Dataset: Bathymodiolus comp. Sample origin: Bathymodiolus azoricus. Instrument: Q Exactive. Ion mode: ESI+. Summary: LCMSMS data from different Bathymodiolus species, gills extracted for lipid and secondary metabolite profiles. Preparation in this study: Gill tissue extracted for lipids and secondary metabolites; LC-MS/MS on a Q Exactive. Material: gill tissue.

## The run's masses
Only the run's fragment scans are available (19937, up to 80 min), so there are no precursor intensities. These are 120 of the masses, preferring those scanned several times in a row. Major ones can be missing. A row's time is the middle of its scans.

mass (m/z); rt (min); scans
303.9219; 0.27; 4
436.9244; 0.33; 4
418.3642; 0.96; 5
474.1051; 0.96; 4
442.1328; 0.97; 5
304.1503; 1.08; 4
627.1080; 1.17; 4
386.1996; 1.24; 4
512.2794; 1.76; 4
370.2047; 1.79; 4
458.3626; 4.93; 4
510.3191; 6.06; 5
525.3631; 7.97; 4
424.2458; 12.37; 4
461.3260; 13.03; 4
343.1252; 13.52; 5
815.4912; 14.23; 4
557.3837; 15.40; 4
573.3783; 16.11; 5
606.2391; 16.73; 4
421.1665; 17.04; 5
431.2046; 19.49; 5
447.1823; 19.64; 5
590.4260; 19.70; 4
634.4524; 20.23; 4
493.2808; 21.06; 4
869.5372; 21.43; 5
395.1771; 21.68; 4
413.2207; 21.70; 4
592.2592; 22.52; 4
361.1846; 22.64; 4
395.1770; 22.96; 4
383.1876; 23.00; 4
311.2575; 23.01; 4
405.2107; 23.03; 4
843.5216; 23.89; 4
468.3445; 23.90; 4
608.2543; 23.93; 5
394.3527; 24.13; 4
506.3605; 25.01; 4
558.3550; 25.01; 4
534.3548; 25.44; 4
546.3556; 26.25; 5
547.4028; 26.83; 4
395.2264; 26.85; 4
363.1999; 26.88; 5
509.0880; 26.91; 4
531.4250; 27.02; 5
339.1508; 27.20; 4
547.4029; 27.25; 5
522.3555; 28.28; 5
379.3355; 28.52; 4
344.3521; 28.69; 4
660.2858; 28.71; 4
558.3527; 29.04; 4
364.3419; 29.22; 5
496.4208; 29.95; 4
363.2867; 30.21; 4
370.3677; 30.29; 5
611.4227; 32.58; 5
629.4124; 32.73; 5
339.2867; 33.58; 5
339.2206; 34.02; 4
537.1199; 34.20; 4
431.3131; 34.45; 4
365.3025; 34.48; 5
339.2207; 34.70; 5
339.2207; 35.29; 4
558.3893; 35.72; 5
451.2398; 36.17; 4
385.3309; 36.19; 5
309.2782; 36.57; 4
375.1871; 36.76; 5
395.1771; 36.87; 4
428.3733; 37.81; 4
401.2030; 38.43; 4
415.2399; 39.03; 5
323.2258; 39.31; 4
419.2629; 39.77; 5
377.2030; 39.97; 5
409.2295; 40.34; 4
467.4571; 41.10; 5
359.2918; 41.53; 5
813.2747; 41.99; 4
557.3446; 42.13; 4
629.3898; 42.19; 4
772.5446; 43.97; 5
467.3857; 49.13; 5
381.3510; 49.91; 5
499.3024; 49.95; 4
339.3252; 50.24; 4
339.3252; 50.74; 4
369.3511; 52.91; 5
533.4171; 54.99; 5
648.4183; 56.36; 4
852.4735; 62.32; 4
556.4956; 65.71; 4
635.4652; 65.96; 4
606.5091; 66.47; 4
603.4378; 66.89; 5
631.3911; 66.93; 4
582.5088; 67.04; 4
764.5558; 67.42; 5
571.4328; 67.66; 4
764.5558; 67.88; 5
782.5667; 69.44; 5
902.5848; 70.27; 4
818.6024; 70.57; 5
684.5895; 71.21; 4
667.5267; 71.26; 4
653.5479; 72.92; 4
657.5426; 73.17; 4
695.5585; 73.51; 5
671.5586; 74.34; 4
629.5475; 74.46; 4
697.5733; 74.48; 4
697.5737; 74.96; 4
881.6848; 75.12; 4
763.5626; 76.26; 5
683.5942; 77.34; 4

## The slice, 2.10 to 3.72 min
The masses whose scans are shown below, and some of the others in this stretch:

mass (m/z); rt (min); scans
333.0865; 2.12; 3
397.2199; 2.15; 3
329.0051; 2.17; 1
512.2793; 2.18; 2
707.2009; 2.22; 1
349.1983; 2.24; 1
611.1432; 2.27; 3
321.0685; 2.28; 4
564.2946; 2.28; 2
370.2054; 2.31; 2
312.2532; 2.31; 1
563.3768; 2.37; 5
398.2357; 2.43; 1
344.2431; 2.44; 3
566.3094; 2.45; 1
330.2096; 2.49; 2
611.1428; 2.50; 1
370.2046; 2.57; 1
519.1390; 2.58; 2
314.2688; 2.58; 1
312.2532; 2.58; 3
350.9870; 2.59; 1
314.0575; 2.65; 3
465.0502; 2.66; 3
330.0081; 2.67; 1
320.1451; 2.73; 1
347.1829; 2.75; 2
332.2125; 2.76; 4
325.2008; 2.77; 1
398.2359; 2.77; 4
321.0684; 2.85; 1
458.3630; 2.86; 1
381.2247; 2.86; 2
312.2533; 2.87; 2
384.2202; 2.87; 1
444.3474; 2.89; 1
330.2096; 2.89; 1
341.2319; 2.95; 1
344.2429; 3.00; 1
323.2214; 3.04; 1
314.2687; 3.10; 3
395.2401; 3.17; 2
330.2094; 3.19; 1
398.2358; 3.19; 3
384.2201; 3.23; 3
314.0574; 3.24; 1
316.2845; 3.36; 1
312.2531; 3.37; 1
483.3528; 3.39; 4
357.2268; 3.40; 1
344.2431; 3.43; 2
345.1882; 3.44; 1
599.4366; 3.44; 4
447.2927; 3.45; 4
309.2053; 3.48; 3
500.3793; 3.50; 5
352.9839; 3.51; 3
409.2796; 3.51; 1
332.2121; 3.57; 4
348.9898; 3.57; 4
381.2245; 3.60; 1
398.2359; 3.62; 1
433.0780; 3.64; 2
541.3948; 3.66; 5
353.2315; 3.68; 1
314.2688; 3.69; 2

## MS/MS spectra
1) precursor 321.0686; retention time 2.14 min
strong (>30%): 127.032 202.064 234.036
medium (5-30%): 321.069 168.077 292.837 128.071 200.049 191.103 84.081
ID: C10H17N4O4S2+; most likely C10H16N4O4S2 as [M+H]+. No structure assigned.
Peak formulas, by exact mass: 84.081: C5H10N+; 127.032: C5H7N2S+; 128.071: C6H10NO2+; 168.077: C7H10N3O2+; 191.103: C7H15N2O4+; 200.049: C7H10N3O2S+; 202.064: C7H12N3O2S+; 234.036: C7H12N3O2S2+ (C3H5NO2 lost); 321.069: C10H17N4O4S2+ (precursor)
Chance of each structure for C10H16N4O4S2 [M+H]+: Cn1cnc(SSCC(N)C(=O)O)c1CC(N)C(=O)O (in silico) (21%); something else (79%)

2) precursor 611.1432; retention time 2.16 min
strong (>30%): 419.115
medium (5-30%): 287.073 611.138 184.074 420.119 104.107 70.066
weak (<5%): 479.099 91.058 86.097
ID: Low-mass fragments fit 104.107 C5H14NO+, 70.066 C4H8N+.

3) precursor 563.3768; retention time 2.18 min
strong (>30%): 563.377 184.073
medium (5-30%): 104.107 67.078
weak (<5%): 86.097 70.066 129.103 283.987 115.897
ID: Low-mass fragments fit 129.103 C6H13N2O+, 104.107 C5H14NO+, 86.097 C5H12N+, 70.066 C4H8N+. Commonly read as 104.107 (choline), though other structures fit.

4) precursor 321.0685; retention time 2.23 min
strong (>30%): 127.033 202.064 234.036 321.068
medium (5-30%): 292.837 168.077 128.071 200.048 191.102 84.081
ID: C10H17N4O4S2+; most likely C10H16N4O4S2 as [M+H]+. No structure assigned. Class: Carboxylic acids and derivatives.
Peak formulas, by exact mass: 84.081: C5H10N+; 127.033: C5H7N2S+; 128.071: C6H10NO2+; 168.077: C7H10N3O2+; 191.102: C7H15N2O4+; 200.048: C7H10N3O2S+; 202.064: C7H12N3O2S+; 321.068: C10H17N4O4S2+ (precursor)
Chance of each structure for C10H16N4O4S2 [M+H]+: Cn1cnc(SSCC(N)C(=O)O)c1CC(N)C(=O)O (in silico) (10%); something else (90%)

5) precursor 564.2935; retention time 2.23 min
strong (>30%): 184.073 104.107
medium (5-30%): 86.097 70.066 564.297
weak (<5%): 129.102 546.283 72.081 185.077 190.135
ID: Ion formula probably C26H47NO10P+.
Peak formulas, by exact mass: 70.066: C4H8N+; 86.097: C5H12N+; 104.107: C5H14NO+; 184.073: C5H15NO4P+; 564.297: C26H47NO10P+ (precursor)

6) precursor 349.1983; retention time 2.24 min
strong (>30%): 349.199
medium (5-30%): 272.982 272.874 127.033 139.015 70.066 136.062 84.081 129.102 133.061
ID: Low-mass fragments fit 136.062 C5H6N5+, 84.081 C5H10N+, 70.066 C4H8N+. Commonly read as 136.062 (protonated adenine), 84.081 (lysine or pipecolate immonium), 70.066 (proline immonium), though other structures fit.

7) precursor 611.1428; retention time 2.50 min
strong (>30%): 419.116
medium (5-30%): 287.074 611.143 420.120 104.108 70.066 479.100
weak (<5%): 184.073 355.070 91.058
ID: Low-mass fragments fit 104.108 C5H14NO+, 70.066 C4H8N+.

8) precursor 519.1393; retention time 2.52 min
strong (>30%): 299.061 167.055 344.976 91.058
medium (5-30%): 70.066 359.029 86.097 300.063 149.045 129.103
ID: Likely siloxane background ion.

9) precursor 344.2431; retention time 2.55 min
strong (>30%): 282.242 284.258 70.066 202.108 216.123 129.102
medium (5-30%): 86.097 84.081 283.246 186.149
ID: C18H34NO5+; most likely C18H33NO5 as [M+H]+. No structure assigned.
Peak formulas, by exact mass: 70.066: C4H8N+; 84.081: C5H10N+; 86.097: C5H12N+; 186.149: C10H20NO2+; 202.108: C9H16NO4+; 216.123: C10H18NO4+
Chance of each structure for C18H33NO5 [M+H]+: N-Myristoyl Aspartic acid, CCCCCCCCCCCCCC(=O)NC(CC(=O)O)C(=O)O (22%); 2-[carboxymethyl(tetradecanoyl)amino]acetic acid, CCCCCCCCCCCCCC(=O)N(CC(=O)O)CC(=O)O (6%); something else (72%)

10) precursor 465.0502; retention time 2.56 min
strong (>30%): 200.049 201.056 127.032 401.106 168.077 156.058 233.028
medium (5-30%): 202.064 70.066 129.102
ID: Low-mass fragments fit 129.102 C6H13N2O+, 70.066 C4H8N+. Commonly read as 70.066 (proline immonium), though other structures fit.

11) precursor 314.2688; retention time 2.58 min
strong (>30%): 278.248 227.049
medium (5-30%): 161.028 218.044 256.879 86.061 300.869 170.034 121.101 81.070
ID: C18H36NO3+; most likely C18H35NO3 as [M+H]+. No structure assigned.
Peak formulas, by exact mass: 81.070: C6H9+; 86.061: C4H8NO+; 121.101: C9H13+; 278.248: C18H32NO+ (2 H2O lost)

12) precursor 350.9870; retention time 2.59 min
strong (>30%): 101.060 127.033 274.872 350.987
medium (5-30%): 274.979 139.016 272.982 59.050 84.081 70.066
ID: Low-mass fragments fit 101.060 C5H9O2+, 84.081 C5H10N+, 70.066 C4H8N+, 59.050 C3H7O+.

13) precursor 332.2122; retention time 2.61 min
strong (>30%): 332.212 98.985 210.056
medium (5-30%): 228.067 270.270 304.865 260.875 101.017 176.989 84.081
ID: Low-mass fragments fit 84.081 C5H10N+.

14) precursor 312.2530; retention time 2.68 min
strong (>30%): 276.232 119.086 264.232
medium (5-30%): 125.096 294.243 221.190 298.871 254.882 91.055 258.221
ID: Composition C18H34NO3+; not identified further.
Peak formulas, by exact mass: 91.055: C7H7+; 119.086: C9H11+; 125.096: C8H13O+; 221.190: C15H25O+ (C3H9NO2 lost); 258.221: C18H28N+ (3 H2O lost); 264.232: C17H30NO+ (CH4O2 lost); 276.232: C18H30NO+ (2 H2O lost); 294.243: C18H32NO2+ (H2O lost)

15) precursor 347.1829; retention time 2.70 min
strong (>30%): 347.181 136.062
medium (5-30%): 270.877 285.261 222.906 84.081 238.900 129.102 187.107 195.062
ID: Low-mass fragments fit 84.081 C5H10N+. Commonly read as 84.081 (lysine or pipecolate immonium), though other structures fit.

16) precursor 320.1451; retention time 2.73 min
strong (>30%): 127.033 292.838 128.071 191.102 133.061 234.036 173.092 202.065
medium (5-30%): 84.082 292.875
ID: C12H22N3O7+; most likely C12H21N3O7 as [M+H]+. No structure assigned. Class: Carboxylic acids and derivatives. This scan alone may not settle the call.
Peak formulas, by exact mass: 84.082: C5H10N+; 128.071: C6H10NO2+; 133.061: C4H9N2O3+; 173.092: C7H13N2O3+; 191.102: C7H15N2O4+; 234.036: C6H8N3O7+ (C6H14 lost)
Chance of each structure for C12H21N3O7 [M+H]+: gamma-glutamyl-meso-diaminopimelic acid, NC(CCCC(NC(=O)CCC(N)C(=O)O)C(=O)O)C(=O)O (30%); something else (70%)

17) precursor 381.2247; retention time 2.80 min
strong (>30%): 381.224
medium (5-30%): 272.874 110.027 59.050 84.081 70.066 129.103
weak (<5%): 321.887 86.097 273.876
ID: Low-mass fragments fit 129.103 C6H13N2O+, 86.097 C5H12N+, 84.081 C5H10N+, 70.066 C4H8N+. Commonly read as 86.097 (leucine or isoleucine immonium), 84.081 (lysine or pipecolate immonium), 70.066 (proline immonium), though other structures fit.

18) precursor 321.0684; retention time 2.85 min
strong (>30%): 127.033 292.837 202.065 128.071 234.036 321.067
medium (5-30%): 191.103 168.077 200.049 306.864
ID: C10H17N4O4S2+; most likely C10H16N4O4S2 as [M+H]+. No structure assigned. Class: Carboxylic acids and derivatives.
Peak formulas, by exact mass: 127.033: C5H7N2S+; 128.071: C6H10NO2+; 168.077: C7H10N3O2+; 191.103: C7H15N2O4+; 200.049: C7H10N3O2S+; 202.065: C7H12N3O2S+; 234.036: C7H12N3O2S2+ (C3H5NO2 lost); 321.067: C10H17N4O4S2+ (precursor)
Chance of each structure for C10H16N4O4S2 [M+H]+: Cn1cnc(SSCC(N)C(=O)O)c1CC(N)C(=O)O (in silico) (10%); something else (90%)

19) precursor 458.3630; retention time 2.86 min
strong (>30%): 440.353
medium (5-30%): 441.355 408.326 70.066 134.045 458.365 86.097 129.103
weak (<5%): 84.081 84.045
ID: Ion formula probably C29H48NO3+.
Peak formulas, by exact mass: 70.066: C4H8N+; 86.097: C5H12N+; 408.326: C28H42NO+; 440.353: C29H46NO2+ (H2O lost); 458.365: C29H48NO3+ (precursor)

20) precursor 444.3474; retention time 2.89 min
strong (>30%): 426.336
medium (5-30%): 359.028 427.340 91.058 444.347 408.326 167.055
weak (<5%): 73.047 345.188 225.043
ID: Composition C28H46NO3+; not identified further.
Peak formulas, by exact mass: 408.326: C28H42NO+ (2 H2O lost); 426.336: C28H44NO2+ (H2O lost); 444.347: C28H46NO3+ (precursor)

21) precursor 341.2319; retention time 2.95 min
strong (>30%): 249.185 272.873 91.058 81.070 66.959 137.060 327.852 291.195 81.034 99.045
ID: Low-mass fragments fit 99.045 C5H7O2+, 81.070 C6H9+, 81.034 C5H5O+.

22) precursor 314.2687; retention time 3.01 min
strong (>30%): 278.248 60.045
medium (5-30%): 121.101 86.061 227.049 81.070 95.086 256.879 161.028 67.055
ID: C18H36NO3+; most likely C18H35NO3 as [M+H]+. No structure assigned.
Peak formulas, by exact mass: 60.045: C2H6NO+; 67.055: C5H7+; 81.070: C6H9+; 86.061: C4H8NO+; 95.086: C7H11+; 121.101: C9H13+; 278.248: C18H32NO+ (2 H2O lost)

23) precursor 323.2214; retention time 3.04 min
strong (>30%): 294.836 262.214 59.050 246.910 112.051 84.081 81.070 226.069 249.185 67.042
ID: Low-mass fragments fit 112.051 C4H6N3O+, 84.081 C5H10N+, 81.070 C6H9+, 59.050 C3H7O+. Commonly read as 84.081 (lysine or pipecolate immonium), though other structures fit.

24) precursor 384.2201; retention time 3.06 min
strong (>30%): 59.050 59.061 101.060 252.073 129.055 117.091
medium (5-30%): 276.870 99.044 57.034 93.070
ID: [M+H]+ of C20H33NO4S; a weak lead is CCCCCC(O)C=CC1C(O)CC2N=C(SCCCC(=O)OC)CC21 or something close to it.
Peak formulas, by exact mass: 57.034: C3H5O+; 59.050: C3H7O+; 93.070: C7H9+; 99.044: C5H7O2+; 101.060: C5H9O2+; 117.091: C6H13O2+; 129.055: C6H9O3+
Chance of each structure for C20H33NO4S [M+H]+: CCCCCC(O)C=CC1C(O)CC2N=C(SCCCC(=O)OC)CC21 (13%); something else (87%)

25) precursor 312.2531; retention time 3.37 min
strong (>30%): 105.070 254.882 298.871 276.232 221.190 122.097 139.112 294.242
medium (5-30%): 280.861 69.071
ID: Composition C18H34NO3+; not identified further.
Peak formulas, by exact mass: 69.071: C5H9+; 105.070: C8H9+; 122.097: C8H12N+; 139.112: C9H15O+; 221.190: C15H25O+ (C3H9NO2 lost); 276.232: C18H30NO+ (2 H2O lost); 294.242: C18H32NO2+ (H2O lost)

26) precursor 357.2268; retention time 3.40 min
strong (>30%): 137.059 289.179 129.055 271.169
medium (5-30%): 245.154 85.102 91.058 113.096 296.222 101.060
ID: Ion formula probably C19H33O6+.
Peak formulas, by exact mass: 85.102: C6H13+; 101.060: C5H9O2+; 113.096: C7H13O+; 129.055: C6H9O3+; 137.059: C8H9O2+; 245.154: C16H21O2+; 271.169: C18H23O2+

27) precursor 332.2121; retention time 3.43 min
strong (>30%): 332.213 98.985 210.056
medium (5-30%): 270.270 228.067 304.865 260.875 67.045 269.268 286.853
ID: Not annotated.

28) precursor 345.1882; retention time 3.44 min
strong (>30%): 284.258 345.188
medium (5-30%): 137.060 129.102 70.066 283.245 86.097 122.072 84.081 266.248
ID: Low-mass fragments fit 129.102 C6H13N2O+, 122.072 C6H8N3+, 86.097 C5H12N+, 84.081 C5H10N+, 70.066 C4H8N+.

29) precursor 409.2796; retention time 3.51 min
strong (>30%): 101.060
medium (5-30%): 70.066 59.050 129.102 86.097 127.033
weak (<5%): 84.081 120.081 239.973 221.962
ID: Low-mass fragments fit 101.060 C5H9O2+, 86.097 C5H12N+, 70.066 C4H8N+, 59.050 C3H7O+. Commonly read as 70.066 (proline immonium), though other structures fit.

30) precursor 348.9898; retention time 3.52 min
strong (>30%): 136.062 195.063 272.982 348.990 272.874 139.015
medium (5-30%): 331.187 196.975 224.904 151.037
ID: Composition C9H18Cl3NaO4P+; not identified further. This scan alone may not settle the call.

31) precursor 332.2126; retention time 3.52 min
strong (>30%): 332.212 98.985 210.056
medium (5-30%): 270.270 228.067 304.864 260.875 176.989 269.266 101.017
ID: No annotation.

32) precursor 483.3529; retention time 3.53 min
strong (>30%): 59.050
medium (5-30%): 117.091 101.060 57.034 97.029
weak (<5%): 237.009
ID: [M+H]+ of C24H50O9; best candidate, uncertain: PPG (8), CC(O)COC(C)COC(C)COC(C)COC(C)COC(C)COC(C)COC(C)CO. Class: Organooxygen compounds.
Peak formulas, by exact mass: 57.034: C3H5O+; 59.050: C3H7O+; 97.029: C5H5O2+; 101.060: C5H9O2+; 117.091: C6H13O2+
Chance of each structure for C24H50O9 [M+H]+: PPG (8), CC(O)COC(C)COC(C)COC(C)COC(C)COC(C)COC(C)COC(C)CO (57%); something else (43%)

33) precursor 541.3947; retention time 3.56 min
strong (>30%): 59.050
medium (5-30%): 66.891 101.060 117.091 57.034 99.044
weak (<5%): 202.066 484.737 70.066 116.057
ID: [M+H]+ of C27H56O10; best candidate, uncertain: PPG (9), CC(O)COC(C)COC(C)COC(C)COC(C)COC(C)COC(C)COC(C)COC(C)CO. Class: Organooxygen compounds.
Peak formulas, by exact mass: 57.034: C3H5O+; 59.050: C3H7O+; 99.044: C5H7O2+; 101.060: C5H9O2+; 117.091: C6H13O2+
Chance of each structure for C27H56O10 [M+H]+: PPG (9), CC(O)COC(C)COC(C)COC(C)COC(C)COC(C)COC(C)COC(C)COC(C)CO (70%); something else (30%)

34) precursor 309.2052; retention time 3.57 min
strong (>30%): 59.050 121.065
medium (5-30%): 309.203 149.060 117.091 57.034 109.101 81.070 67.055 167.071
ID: Candidate ion formulas, none certain: C18H29O4+, score 0.89. If C18H29O4+: fragment formulas: 167.071 C9H11O3+, 149.060 C9H9O2+, 121.065 C8H9O+, 117.091 C6H13O2+, 109.101 C8H13+, 81.070 C6H9+, 67.055 C5H7+, 59.050 C3H7O+, 57.034 C3H5O+.

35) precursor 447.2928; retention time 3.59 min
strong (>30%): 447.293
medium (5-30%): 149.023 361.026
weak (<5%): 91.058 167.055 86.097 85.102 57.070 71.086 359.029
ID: Low-mass fragments fit 86.097 C5H12N+, 85.102 C6H13+, 71.086 C5H11+, 57.070 C4H9+.

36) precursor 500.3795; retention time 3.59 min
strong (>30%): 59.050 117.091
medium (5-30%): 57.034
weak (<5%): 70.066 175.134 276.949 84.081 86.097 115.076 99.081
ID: [M+NH4]+ of C24H50O9, probably PPG (8), CC(O)COC(C)COC(C)COC(C)COC(C)COC(C)COC(C)COC(C)CO. Class: Organooxygen compounds.
Peak formulas, by exact mass: 57.034: C3H5O+; 59.050: C3H7O+; 117.091: C6H13O2+
Chance of each structure for C24H50O9 [M+NH4]+: PPG (8), CC(O)COC(C)COC(C)COC(C)COC(C)COC(C)COC(C)COC(C)CO (72%); CC(O)COC(C)COC(C)COC(C)COCC(C)OCC(C)OCC(C)OCC(C)O (6%); something else (22%)

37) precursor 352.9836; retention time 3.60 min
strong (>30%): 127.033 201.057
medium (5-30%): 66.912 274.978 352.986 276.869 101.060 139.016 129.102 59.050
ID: Low-mass fragments fit 129.102 C6H13N2O+, 101.060 C5H9O2+, 59.050 C3H7O+.

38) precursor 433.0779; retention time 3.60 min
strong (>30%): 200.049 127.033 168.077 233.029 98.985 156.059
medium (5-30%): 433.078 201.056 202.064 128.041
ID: C14H21N6O4S3+; most likely C14H20N6O4S3 as [M+H]+. No structure assigned.
Peak formulas, by exact mass: 127.033: C5H7N2S+; 156.059: C6H10N3S+; 168.077: C7H10N3O2+; 200.049: C7H10N3O2S+; 202.064: C7H12N3O2S+; 433.078: C14H21N6O4S3+ (precursor)
Chance of each structure for C14H20N6O4S3 [M+H]+: Cn1cnc(SSSc2ncn(C)c2CC(N)C(=O)O)c1CC(N)C(=O)O (in silico) (19%); something else (81%)

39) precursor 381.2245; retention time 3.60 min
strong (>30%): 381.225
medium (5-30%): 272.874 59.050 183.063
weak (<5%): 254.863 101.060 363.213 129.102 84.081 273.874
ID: Low-mass fragments fit 129.102 C6H13N2O+, 101.060 C5H9O2+, 84.081 C5H10N+, 59.050 C3H7O+.

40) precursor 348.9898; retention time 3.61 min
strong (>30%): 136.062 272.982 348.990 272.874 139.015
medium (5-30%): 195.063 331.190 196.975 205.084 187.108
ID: Composition C9H18Cl3NaO4P+; not identified further. This scan alone may not settle the call.

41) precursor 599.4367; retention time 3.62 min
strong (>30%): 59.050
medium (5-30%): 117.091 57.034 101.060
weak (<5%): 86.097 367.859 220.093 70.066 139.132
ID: [M+H]+ of C30H62O11; a weak lead is CC(O)COC(C)COC(C)COC(C)COC(C)COCC(C)OCC(C)OCC(C)OCC(C)OCC(C)O or something close to it. Class: Organooxygen compounds.
Peak formulas, by exact mass: 57.034: C3H5O+; 59.050: C3H7O+; 101.060: C5H9O2+; 117.091: C6H13O2+

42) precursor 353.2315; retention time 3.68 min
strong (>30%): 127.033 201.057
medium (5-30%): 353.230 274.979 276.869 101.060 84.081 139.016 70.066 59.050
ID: Low-mass fragments fit 101.060 C5H9O2+, 84.081 C5H10N+, 70.066 C4H8N+.

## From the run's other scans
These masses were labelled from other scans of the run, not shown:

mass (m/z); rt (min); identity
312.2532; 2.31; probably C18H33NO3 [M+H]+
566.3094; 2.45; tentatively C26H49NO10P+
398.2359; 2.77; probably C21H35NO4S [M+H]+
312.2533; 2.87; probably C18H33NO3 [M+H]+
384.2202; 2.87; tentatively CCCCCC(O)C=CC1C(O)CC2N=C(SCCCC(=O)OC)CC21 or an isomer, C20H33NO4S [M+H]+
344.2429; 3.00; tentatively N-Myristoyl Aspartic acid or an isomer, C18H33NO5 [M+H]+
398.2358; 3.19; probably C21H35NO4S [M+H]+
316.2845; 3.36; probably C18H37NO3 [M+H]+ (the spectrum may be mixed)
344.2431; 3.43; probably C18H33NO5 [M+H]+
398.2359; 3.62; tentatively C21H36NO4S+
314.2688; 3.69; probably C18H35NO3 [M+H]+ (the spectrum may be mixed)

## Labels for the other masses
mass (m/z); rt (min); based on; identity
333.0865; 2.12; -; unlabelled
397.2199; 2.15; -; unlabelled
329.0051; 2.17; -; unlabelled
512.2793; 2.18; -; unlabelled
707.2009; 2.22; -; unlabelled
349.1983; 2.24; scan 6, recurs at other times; unlabelled (perhaps background, or a peak's tail)
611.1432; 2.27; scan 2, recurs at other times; unlabelled (perhaps background, or a peak's tail)
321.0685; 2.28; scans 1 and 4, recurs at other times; probably C10H16N4O4S2 [M+H]+ (perhaps background, or a peak's tail)
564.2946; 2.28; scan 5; tentatively C26H47NO10P+
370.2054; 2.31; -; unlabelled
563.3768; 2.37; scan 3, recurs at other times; unlabelled (perhaps background, or a peak's tail)
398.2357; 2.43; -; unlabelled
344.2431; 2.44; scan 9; probably C18H33NO5 [M+H]+
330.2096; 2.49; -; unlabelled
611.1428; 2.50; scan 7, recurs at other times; unlabelled (perhaps background, or a peak's tail)
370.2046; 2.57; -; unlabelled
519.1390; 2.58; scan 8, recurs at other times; probably a siloxane background ion (perhaps background, or a peak's tail)
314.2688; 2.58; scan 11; probably C18H35NO3 [M+H]+
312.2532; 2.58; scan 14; C18H34NO3+
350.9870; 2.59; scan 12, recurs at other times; unlabelled (perhaps background, or a peak's tail)
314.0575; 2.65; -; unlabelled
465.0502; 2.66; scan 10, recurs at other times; unlabelled (perhaps background, or a peak's tail)
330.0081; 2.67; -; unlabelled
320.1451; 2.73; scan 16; probably C12H21N3O7 [M+H]+
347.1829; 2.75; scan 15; unlabelled
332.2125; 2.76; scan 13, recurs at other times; unlabelled (perhaps background, or a peak's tail)
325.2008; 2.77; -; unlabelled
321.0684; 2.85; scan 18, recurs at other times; probably C10H16N4O4S2 [M+H]+ (perhaps background, or a peak's tail)
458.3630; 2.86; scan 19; tentatively C29H48NO3+
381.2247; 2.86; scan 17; unlabelled
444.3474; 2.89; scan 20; C28H46NO3+
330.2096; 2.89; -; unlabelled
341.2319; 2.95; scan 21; unlabelled
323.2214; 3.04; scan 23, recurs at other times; unlabelled (perhaps background, or a peak's tail)
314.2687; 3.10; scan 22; probably C18H35NO3 [M+H]+
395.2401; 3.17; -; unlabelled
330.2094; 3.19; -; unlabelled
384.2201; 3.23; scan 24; tentatively CCCCCC(O)C=CC1C(O)CC2N=C(SCCCC(=O)OC)CC21 or an isomer, C20H33NO4S [M+H]+
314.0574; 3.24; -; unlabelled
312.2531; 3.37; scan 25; C18H34NO3+
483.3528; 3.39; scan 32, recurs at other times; tentatively PPG (8), C24H50O9 [M+H]+, usually a lab contaminant (perhaps background, or a peak's tail)
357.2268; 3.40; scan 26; tentatively C19H33O6+
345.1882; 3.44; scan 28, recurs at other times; unlabelled (perhaps background, or a peak's tail)
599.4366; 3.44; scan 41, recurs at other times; tentatively CC(O)COC(C)COC(C)COC(C)COC(C)COCC(C)OCC(C)OCC(C)OCC(C)OCC(C)O or an isomer, C30H62O11 [M+H]+, usually a lab contaminant (perhaps background, or a peak's tail)
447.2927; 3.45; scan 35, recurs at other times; unlabelled (perhaps background, or a peak's tail)
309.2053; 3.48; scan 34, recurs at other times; unlabelled (perhaps background, or a peak's tail)
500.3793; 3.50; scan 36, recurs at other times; likely PPG (8), C24H50O9 [M+NH4]+, usually a lab contaminant (perhaps background, or a peak's tail)
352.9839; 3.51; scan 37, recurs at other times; unlabelled (perhaps background, or a peak's tail)
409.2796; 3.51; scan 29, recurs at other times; unlabelled (perhaps background, or a peak's tail)
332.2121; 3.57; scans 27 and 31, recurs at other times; unlabelled (perhaps background, or a peak's tail)
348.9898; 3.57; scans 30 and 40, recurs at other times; probably C9H18Cl3NaO4P+ (perhaps background, or a peak's tail)
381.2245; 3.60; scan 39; unlabelled
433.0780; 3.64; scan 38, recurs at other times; probably C14H20N6O4S3 [M+H]+ (perhaps background, or a peak's tail)
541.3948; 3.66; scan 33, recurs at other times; tentatively PPG (9), C27H56O10 [M+H]+, usually a lab contaminant (perhaps background, or a peak's tail)
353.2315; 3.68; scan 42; unlabelled